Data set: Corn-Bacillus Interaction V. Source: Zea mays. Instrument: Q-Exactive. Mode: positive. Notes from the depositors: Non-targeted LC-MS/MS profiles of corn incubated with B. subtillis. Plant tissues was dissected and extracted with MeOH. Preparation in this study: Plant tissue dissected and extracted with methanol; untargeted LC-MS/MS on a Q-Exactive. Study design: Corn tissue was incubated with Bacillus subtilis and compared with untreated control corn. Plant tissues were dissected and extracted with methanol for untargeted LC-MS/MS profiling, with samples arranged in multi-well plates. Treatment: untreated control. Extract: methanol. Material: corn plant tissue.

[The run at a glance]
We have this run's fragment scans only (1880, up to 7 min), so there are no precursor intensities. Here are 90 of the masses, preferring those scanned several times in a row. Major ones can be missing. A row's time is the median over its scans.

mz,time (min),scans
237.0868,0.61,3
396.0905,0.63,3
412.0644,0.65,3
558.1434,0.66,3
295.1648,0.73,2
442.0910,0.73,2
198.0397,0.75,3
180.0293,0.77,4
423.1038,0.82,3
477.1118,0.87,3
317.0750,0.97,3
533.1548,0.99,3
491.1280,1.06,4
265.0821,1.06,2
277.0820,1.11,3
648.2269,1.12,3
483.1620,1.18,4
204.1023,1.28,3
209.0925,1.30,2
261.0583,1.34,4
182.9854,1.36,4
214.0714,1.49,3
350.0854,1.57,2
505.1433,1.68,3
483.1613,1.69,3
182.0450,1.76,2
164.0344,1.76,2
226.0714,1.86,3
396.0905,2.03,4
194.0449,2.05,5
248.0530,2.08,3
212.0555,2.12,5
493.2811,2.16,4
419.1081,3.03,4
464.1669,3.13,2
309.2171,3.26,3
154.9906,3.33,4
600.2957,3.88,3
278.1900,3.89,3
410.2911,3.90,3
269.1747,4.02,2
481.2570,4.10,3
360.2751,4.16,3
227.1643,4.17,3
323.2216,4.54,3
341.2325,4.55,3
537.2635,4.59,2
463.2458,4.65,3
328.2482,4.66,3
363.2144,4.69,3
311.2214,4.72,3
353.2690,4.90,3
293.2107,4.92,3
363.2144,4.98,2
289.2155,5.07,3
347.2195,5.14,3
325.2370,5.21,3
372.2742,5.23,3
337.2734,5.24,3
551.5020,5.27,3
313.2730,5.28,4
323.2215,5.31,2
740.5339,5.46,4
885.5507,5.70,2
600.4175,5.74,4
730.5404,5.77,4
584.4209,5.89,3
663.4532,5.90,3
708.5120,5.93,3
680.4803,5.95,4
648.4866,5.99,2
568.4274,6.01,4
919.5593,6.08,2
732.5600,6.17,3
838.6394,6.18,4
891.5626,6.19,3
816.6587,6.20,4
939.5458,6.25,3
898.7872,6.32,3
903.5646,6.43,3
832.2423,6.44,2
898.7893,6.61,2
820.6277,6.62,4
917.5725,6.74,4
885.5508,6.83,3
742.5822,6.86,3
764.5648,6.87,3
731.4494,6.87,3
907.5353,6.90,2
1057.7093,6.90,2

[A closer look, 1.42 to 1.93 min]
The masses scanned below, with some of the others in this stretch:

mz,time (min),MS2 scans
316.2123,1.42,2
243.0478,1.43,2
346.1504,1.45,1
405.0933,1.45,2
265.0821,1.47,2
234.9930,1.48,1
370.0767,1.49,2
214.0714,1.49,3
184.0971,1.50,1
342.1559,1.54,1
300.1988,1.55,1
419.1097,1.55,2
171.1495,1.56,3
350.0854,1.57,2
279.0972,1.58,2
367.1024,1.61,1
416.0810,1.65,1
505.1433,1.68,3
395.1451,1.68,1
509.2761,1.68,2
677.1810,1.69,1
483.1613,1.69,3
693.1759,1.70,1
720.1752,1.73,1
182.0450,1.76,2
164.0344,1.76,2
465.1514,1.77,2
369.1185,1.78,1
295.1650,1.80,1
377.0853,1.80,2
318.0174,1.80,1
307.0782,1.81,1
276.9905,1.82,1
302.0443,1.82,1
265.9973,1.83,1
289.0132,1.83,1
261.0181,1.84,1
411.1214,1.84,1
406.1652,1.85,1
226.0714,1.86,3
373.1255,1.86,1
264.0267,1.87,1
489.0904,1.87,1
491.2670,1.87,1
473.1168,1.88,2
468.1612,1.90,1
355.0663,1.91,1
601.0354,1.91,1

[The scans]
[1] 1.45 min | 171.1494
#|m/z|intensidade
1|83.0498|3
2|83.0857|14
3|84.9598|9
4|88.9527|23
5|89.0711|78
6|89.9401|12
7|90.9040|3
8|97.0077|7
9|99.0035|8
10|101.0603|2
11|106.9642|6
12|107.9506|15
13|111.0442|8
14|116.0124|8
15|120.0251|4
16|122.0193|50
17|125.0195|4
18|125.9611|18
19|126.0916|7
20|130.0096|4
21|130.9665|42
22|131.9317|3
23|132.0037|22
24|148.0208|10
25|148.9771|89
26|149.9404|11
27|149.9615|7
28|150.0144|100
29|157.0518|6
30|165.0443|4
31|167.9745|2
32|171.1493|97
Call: Best ion formula, uncertain: C9H19N2O+. A better scan would help confirm this. Much of the strong signal is not assigned to this ion.

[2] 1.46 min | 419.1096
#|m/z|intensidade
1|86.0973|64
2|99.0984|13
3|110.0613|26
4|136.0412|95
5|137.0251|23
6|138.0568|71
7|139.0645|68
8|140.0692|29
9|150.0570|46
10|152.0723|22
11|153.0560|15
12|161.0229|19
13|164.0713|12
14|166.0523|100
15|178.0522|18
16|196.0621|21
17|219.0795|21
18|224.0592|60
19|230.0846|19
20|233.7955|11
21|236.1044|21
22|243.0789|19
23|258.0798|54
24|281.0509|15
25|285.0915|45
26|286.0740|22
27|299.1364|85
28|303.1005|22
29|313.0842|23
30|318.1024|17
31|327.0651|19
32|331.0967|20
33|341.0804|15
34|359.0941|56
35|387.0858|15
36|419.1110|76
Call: Reads as calcium adduct ion (CaC15H25NO10+). A better scan would help confirm this. Estimated probability 0.64.

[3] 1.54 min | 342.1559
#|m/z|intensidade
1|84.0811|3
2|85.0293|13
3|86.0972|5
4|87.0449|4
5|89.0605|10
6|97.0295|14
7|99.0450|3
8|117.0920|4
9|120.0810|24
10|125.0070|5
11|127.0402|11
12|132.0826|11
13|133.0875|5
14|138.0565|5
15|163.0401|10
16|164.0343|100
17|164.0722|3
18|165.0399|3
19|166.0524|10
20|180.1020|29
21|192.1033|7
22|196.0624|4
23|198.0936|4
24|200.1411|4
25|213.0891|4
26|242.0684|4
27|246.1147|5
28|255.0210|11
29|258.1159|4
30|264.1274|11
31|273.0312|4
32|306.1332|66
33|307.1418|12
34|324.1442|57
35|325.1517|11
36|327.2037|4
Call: Likely formula C16H23NO7 ([M+H]+, ion C16H24NO7+). Estimated probability 0.95.
Peak assignments: 325.1517 = C16H23NO6+•; 324.1442 = C16H22NO6+ (loss of H2O); 307.1418 = C16H21NO5+•; 306.1332 = C16H20NO5+ (loss of 2 H2O); 180.1020 = C10H14NO2+; 164.0343 = C8H6NO3+; 163.0401 = C9H7O3+; 120.0810 = C8H10N+; 117.0920 = C6H13O2+; 97.0295 = C5H5O2+; 89.0605 = C4H9O2+; 86.0972 = C5H12N+; 85.0293 = C4H5O2+
Possible structures for C16H23NO7 [M+H]+ (probability): COC(=O)C(Cc1ccccc1)NCC(=O)C(O)C(O)C(O)CO: 0.07; COC(=O)C(Cc1ccccc1)NCC1(O)OC(CO)C(O)C1O (in silico): 0.05; something else: 0.88

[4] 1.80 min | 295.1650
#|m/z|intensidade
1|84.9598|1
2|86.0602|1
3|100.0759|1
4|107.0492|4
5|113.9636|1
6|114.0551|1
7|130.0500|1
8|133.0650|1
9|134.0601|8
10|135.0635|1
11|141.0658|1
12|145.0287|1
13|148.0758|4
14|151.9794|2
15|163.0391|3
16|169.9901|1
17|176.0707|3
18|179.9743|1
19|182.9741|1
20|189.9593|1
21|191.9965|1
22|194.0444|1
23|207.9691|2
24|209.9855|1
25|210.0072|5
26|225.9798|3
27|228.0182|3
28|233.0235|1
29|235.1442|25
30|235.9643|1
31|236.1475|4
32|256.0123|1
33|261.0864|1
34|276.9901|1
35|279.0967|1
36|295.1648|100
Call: Tentatively H-Tyr-Leu-OH, CC(C)CC(NC(=O)C(N)Cc1ccc(O)cc1)C(=O)O or a related isomer (C15H22N2O4, [M+H]+). Estimated probability 0.61. Likely class: Carboxylic acids and derivatives. A better scan would help confirm this.
Peak assignments: 295.1648 = C15H23N2O4+ (precursor); 235.1442 = C13H19N2O2+ (loss of C2H4O2); 176.0707 = C10H10NO2+; 163.0391 = C9H7O3+; 148.0758 = C9H10NO+; 134.0601 = C8H8NO+; 107.0492 = C7H7O+
Possible structures for C15H22N2O4 [M+H]+ (probability): H-Tyr-Leu-OH, CC(C)CC(NC(=O)C(N)Cc1ccc(O)cc1)C(=O)O: 0.05; H-Tyr-Ile-OH, CCC(C)C(NC(=O)C(N)Cc1ccc(O)cc1)C(=O)O: 0.05; CCCCC(NC(=O)C(N)Cc1ccc(O)cc1)C(=O)O: 0.03; something else: 0.87

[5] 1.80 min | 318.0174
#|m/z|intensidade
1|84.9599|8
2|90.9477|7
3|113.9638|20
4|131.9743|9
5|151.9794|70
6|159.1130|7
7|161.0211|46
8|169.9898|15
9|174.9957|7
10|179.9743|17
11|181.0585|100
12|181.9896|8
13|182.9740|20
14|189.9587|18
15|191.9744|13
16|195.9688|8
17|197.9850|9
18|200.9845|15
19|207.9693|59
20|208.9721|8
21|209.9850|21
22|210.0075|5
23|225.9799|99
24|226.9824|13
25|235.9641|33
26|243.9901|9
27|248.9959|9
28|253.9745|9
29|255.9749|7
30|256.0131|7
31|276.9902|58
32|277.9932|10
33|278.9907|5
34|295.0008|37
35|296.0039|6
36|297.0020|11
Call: Reads as iron adduct ion (FeC12H12N3O4+). Estimated probability 0.87.

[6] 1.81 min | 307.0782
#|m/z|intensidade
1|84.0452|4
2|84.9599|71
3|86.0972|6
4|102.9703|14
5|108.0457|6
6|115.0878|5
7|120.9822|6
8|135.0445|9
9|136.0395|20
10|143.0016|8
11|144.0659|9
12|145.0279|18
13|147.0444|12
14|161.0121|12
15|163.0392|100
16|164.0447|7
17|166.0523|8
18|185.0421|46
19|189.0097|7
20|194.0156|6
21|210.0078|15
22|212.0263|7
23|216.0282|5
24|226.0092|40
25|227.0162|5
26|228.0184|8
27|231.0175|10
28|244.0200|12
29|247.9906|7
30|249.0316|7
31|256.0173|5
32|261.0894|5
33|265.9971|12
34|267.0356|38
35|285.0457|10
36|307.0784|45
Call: Reads as calcium adduct ion (CaC13H19N2O2S+). Estimated probability 0.57.

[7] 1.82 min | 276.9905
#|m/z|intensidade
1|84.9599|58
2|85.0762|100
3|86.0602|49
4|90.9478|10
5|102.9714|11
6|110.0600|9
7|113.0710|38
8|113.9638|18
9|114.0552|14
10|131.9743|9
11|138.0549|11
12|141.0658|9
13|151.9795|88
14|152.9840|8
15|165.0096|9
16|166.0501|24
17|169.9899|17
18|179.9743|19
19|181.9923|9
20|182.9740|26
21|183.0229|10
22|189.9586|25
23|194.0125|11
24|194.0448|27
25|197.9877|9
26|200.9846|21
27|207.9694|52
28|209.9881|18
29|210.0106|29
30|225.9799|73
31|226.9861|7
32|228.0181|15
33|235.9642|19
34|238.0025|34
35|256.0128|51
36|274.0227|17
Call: Reads as calcium adduct ion (CaC7H10N2O5Cl+). Estimated probability 0.61.

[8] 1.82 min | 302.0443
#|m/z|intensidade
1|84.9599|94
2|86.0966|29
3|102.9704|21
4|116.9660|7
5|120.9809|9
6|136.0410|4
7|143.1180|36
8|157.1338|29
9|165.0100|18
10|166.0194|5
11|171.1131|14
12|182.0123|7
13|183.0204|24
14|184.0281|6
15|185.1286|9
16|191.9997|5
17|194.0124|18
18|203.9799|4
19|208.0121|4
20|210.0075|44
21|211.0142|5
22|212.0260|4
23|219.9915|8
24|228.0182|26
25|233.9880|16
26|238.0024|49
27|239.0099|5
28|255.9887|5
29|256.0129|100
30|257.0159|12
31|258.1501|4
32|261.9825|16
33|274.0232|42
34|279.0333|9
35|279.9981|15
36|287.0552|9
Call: Reads as calcium adduct ion (CaC12H15O5Na+). Estimated probability 0.56.

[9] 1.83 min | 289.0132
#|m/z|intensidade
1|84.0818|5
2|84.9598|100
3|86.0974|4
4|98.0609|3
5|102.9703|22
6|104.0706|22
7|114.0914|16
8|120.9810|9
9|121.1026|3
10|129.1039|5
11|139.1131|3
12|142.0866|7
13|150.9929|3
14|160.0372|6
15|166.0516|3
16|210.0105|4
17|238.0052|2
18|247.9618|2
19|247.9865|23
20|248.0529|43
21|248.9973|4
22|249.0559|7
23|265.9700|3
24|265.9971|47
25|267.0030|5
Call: Unassigned.

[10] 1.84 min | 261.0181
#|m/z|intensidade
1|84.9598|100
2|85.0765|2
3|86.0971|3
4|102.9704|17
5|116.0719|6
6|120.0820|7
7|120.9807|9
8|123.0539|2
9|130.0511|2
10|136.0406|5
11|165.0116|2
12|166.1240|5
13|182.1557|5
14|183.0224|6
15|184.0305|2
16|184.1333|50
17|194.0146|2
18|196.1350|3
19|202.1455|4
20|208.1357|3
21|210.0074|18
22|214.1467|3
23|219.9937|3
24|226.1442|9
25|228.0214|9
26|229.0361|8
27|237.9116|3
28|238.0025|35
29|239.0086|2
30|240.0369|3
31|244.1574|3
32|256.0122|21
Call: Reads as calcium adduct ion (CaC10H9N2O4+). Estimated probability 0.55.

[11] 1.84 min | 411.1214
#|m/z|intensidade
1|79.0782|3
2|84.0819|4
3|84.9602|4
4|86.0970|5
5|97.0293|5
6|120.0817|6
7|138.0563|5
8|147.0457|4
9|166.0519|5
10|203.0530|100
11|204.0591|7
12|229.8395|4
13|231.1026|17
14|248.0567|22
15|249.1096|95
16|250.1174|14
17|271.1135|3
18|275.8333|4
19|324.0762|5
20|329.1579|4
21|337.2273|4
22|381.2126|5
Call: By mass alone: 120.0817 C8H10N+, 97.0293 C5H5O2+.

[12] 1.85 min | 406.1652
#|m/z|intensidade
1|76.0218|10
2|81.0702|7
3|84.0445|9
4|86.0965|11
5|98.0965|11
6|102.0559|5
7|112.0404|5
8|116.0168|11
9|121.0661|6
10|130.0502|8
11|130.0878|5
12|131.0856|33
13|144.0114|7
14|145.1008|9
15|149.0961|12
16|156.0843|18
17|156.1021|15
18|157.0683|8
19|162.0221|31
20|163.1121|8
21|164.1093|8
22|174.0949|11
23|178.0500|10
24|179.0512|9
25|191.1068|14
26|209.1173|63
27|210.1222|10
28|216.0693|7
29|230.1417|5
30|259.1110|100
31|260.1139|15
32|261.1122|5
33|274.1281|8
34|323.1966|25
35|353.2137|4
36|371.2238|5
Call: Likely formula C16H27N3O7S ([M+H]+, ion C16H28N3O7S+). Estimated probability 0.85. Likely class: Carboxylic acids and derivatives. A better scan would help confirm this.
Peak assignments: 274.1281 = C12H20NO6+; 261.1122 = C15H17O4+; 259.1110 = C11H19N2O3S+; 216.0693 = C9H14NO3S+; 209.1173 = C12H17O3+; 191.1068 = C12H15O2+; 178.0500 = C9H8NO3+; 174.0949 = C8H16NOS+; 163.1121 = C11H15O+; 162.0221 = C5H8NO3S+; 157.0683 = C8H13OS+; 156.1021 = C8H14NO2+; 156.0843 = C8H14NS+; 149.0961 = C10H13O+; 145.1008 = C11H13+; 144.0114 = C5H6NO2S+; 131.0856 = C10H11+; 130.0502 = C5H8NO3+; 116.0168 = C4H6NOS+; 112.0404 = C5H6NO2+; 102.0559 = C4H8NO2+; 98.0965 = C6H12N+; 86.0965 = C5H12N+; 84.0445 = C4H6NO+; 81.0702 = C6H9+; 76.0218 = C2H6NS+
Possible structures for C16H27N3O7S [M+H]+ (probability): CCCC(CC=O)SCC(NC(=O)CCC(N)C(=O)O)C(=O)NCC(=O)O: 0.30; something else: 0.70

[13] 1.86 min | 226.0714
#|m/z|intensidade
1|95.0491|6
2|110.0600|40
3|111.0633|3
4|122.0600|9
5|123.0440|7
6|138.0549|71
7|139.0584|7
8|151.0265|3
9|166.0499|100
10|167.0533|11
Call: Level 3: C10H11NO5 | [M+H]+ | HDMBOA or isomer | COc1ccc2c(c1)OC(O)C(=O)N2OC. Belongs to Benzoxazines.
Peak assignments: 166.0499 = C8H8NO3+ (loss of C2H4O2); 138.0549 = C7H8NO2+ (loss of C3H4O3); 122.0600 = C7H8NO+; 110.0600 = C6H8NO+

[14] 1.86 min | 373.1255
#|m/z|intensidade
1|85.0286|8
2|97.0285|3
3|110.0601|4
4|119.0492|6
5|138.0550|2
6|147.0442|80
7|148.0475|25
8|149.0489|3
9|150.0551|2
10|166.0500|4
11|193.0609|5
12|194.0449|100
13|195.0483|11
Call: Best ion formula, uncertain: C15H21N2O9+. This ion alone may not settle the call. Estimated probability 0.58.
Peak assignments: 194.0449 = C9H8NO4+; 193.0609 = C9H9N2O3+; 166.0500 = C8H8NO3+; 147.0442 = C9H7O2+; 119.0492 = C8H7O+; 110.0601 = C6H8NO+; 85.0286 = C4H5O2+

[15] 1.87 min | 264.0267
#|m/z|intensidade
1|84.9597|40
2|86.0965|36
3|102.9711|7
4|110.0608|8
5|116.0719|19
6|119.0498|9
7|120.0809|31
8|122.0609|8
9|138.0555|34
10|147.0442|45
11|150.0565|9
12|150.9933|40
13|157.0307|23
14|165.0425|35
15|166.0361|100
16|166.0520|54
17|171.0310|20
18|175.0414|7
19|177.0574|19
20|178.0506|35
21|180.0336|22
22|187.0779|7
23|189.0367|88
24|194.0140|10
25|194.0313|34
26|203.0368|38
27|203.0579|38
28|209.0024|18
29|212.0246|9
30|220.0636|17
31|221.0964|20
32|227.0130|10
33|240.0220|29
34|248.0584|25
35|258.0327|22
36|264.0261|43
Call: Appears at about the same time as scan 13, and together they fit one molecule, C10H11NO5, as [M+H]+ there and [M+K]+ here. The ion is then C10H11KNO5+.

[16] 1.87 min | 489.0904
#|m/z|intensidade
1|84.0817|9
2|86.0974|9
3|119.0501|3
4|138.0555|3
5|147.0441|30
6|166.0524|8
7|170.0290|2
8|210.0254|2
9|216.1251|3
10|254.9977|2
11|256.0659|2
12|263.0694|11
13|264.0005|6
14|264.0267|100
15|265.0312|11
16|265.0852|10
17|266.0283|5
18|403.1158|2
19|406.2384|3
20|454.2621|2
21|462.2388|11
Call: Elutes with scan 13, and together they fit one molecule, C10H11NO5, as [M+H]+ there and [2M+K]+ here. So this ion is probably C20H22KN2O10+.
Peak assignments: 264.0267 = C10H11KNO5+; 147.0441 = C9H7O2+; 86.0974 = C5H12N+; 84.0817 = C5H10N+

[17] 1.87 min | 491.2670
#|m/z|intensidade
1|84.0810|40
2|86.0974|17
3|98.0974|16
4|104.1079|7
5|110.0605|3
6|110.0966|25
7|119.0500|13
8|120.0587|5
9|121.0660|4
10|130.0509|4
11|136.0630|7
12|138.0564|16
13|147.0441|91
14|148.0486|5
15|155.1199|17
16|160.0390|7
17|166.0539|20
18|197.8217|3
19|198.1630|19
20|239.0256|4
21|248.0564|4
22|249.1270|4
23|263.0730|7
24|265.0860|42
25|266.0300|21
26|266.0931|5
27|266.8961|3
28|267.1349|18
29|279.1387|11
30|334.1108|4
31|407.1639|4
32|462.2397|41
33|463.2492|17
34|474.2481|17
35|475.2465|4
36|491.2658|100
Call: Likely formula C28H34N4O4 ([M+H]+, ion C28H35N4O4+). A better scan would help confirm this. Estimated probability 0.85.
Peak assignments: 491.2658 = C28H35N4O4+ (precursor); 463.2492 = C27H33N3O4+•; 462.2397 = C27H32N3O4+ (loss of CH3N); 279.1387 = C19H19O2+; 267.1349 = C13H19N2O4+; 266.0931 = C15H12N3O2+; 265.0860 = C17H13O3+; 249.1270 = C18H17O+; 160.0390 = C9H6NO2+; 147.0441 = C9H7O2+; 130.0509 = C5H8NO3+; 119.0500 = C8H7O+; 110.0966 = C7H12N+; 104.1079 = C5H14NO+; 98.0974 = C6H12N+; 86.0974 = C5H12N+; 84.0810 = C5H10N+

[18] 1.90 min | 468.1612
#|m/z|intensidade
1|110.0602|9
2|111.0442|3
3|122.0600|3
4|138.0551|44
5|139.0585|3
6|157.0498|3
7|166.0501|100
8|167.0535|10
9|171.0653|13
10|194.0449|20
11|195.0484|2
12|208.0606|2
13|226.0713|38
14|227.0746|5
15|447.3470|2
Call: Comes out with scan 13, and the two masses fit one molecule, C10H11NO5, as [M+H]+ there and [2M+NH4]+ here. Tentatively HDMBOA, COc1ccc2c(c1)OC(O)C(=O)N2OC (C10H11NO5, [2M+NH4]+). This ion alone may not settle the call. Estimated probability 0.59.
Peak assignments: 226.0713 = C10H12NO5+; 194.0449 = C9H8NO4+; 171.0653 = C8H11O4+; 166.0501 = C8H8NO3+; 138.0551 = C7H8NO2+; 110.0602 = C6H8NO+

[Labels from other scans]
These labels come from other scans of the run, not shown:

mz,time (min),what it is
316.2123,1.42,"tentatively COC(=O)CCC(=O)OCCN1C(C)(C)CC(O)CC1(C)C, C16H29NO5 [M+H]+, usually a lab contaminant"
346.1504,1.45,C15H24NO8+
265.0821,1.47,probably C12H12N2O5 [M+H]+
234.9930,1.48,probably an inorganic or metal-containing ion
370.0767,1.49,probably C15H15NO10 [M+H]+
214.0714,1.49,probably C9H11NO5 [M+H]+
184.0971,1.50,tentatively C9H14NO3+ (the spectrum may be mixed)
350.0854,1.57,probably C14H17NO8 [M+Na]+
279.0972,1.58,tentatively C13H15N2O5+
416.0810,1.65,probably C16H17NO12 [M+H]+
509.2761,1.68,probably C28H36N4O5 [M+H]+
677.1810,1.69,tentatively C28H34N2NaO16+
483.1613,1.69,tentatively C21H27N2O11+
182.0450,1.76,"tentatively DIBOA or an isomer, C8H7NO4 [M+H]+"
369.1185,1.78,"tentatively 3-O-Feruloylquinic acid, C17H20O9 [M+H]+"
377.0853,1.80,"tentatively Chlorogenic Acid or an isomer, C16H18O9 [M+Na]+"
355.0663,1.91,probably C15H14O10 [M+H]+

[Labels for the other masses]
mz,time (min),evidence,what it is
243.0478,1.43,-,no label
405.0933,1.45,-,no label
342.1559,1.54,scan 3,probably C16H23NO7 [M+H]+
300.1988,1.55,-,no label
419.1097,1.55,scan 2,probably a calcium adduct ion
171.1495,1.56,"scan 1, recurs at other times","tentatively C9H19N2O+ (the spectrum may be mixed) (perhaps background, or a peak's tail)"
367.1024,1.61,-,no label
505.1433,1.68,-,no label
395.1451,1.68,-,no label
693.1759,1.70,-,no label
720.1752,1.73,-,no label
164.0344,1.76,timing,probably [M+H-H2O]+ of the molecule that gives 182.0450 (tentatively DIBOA or an isomer)
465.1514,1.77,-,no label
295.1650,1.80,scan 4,"tentatively H-Tyr-Leu-OH or an isomer, C15H22N2O4 [M+H]+"
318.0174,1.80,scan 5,probably an iron adduct ion
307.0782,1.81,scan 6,probably a calcium adduct ion
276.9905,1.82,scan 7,probably a calcium adduct ion
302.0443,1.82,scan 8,probably a calcium adduct ion
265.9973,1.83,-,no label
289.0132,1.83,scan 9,no label
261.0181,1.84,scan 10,probably a calcium adduct ion
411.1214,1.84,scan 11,no label
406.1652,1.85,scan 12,probably C16H27N3O7S [M+H]+
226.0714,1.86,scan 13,"tentatively HDMBOA or an isomer, C10H11NO5 [M+H]+"
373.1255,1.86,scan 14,tentatively C15H21N2O9+
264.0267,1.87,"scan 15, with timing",probably [M+K]+ of the molecule that gives 226.0714 (tentatively HDMBOA or an isomer)
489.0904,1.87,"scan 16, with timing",probably [2M+K]+ of the molecule that gives 226.0714 (tentatively HDMBOA or an isomer)
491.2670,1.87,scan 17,probably C28H34N4O4 [M+H]+
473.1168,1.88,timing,probably [2M+Na]+ of the molecule that gives 226.0714 (tentatively HDMBOA or an isomer)
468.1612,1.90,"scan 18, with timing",probably [2M+NH4]+ of the molecule that gives 226.0714 (tentatively HDMBOA or an isomer)
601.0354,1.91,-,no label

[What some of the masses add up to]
- At 1.76 min, 2 masses probably come from one molecule, tentatively DIBOA or an isomer (C8H7NO4): 182.0450 [M+H]+ and 164.0344 [M+H-H2O]+.
- At 1.86 min, 5 masses probably come from one molecule, tentatively HDMBOA or an isomer (C10H11NO5): 226.0714 [M+H]+, 264.0267 [M+K]+, 473.1168 [2M+Na]+, 468.1612 [2M+NH4]+ and 489.0904 [2M+K]+.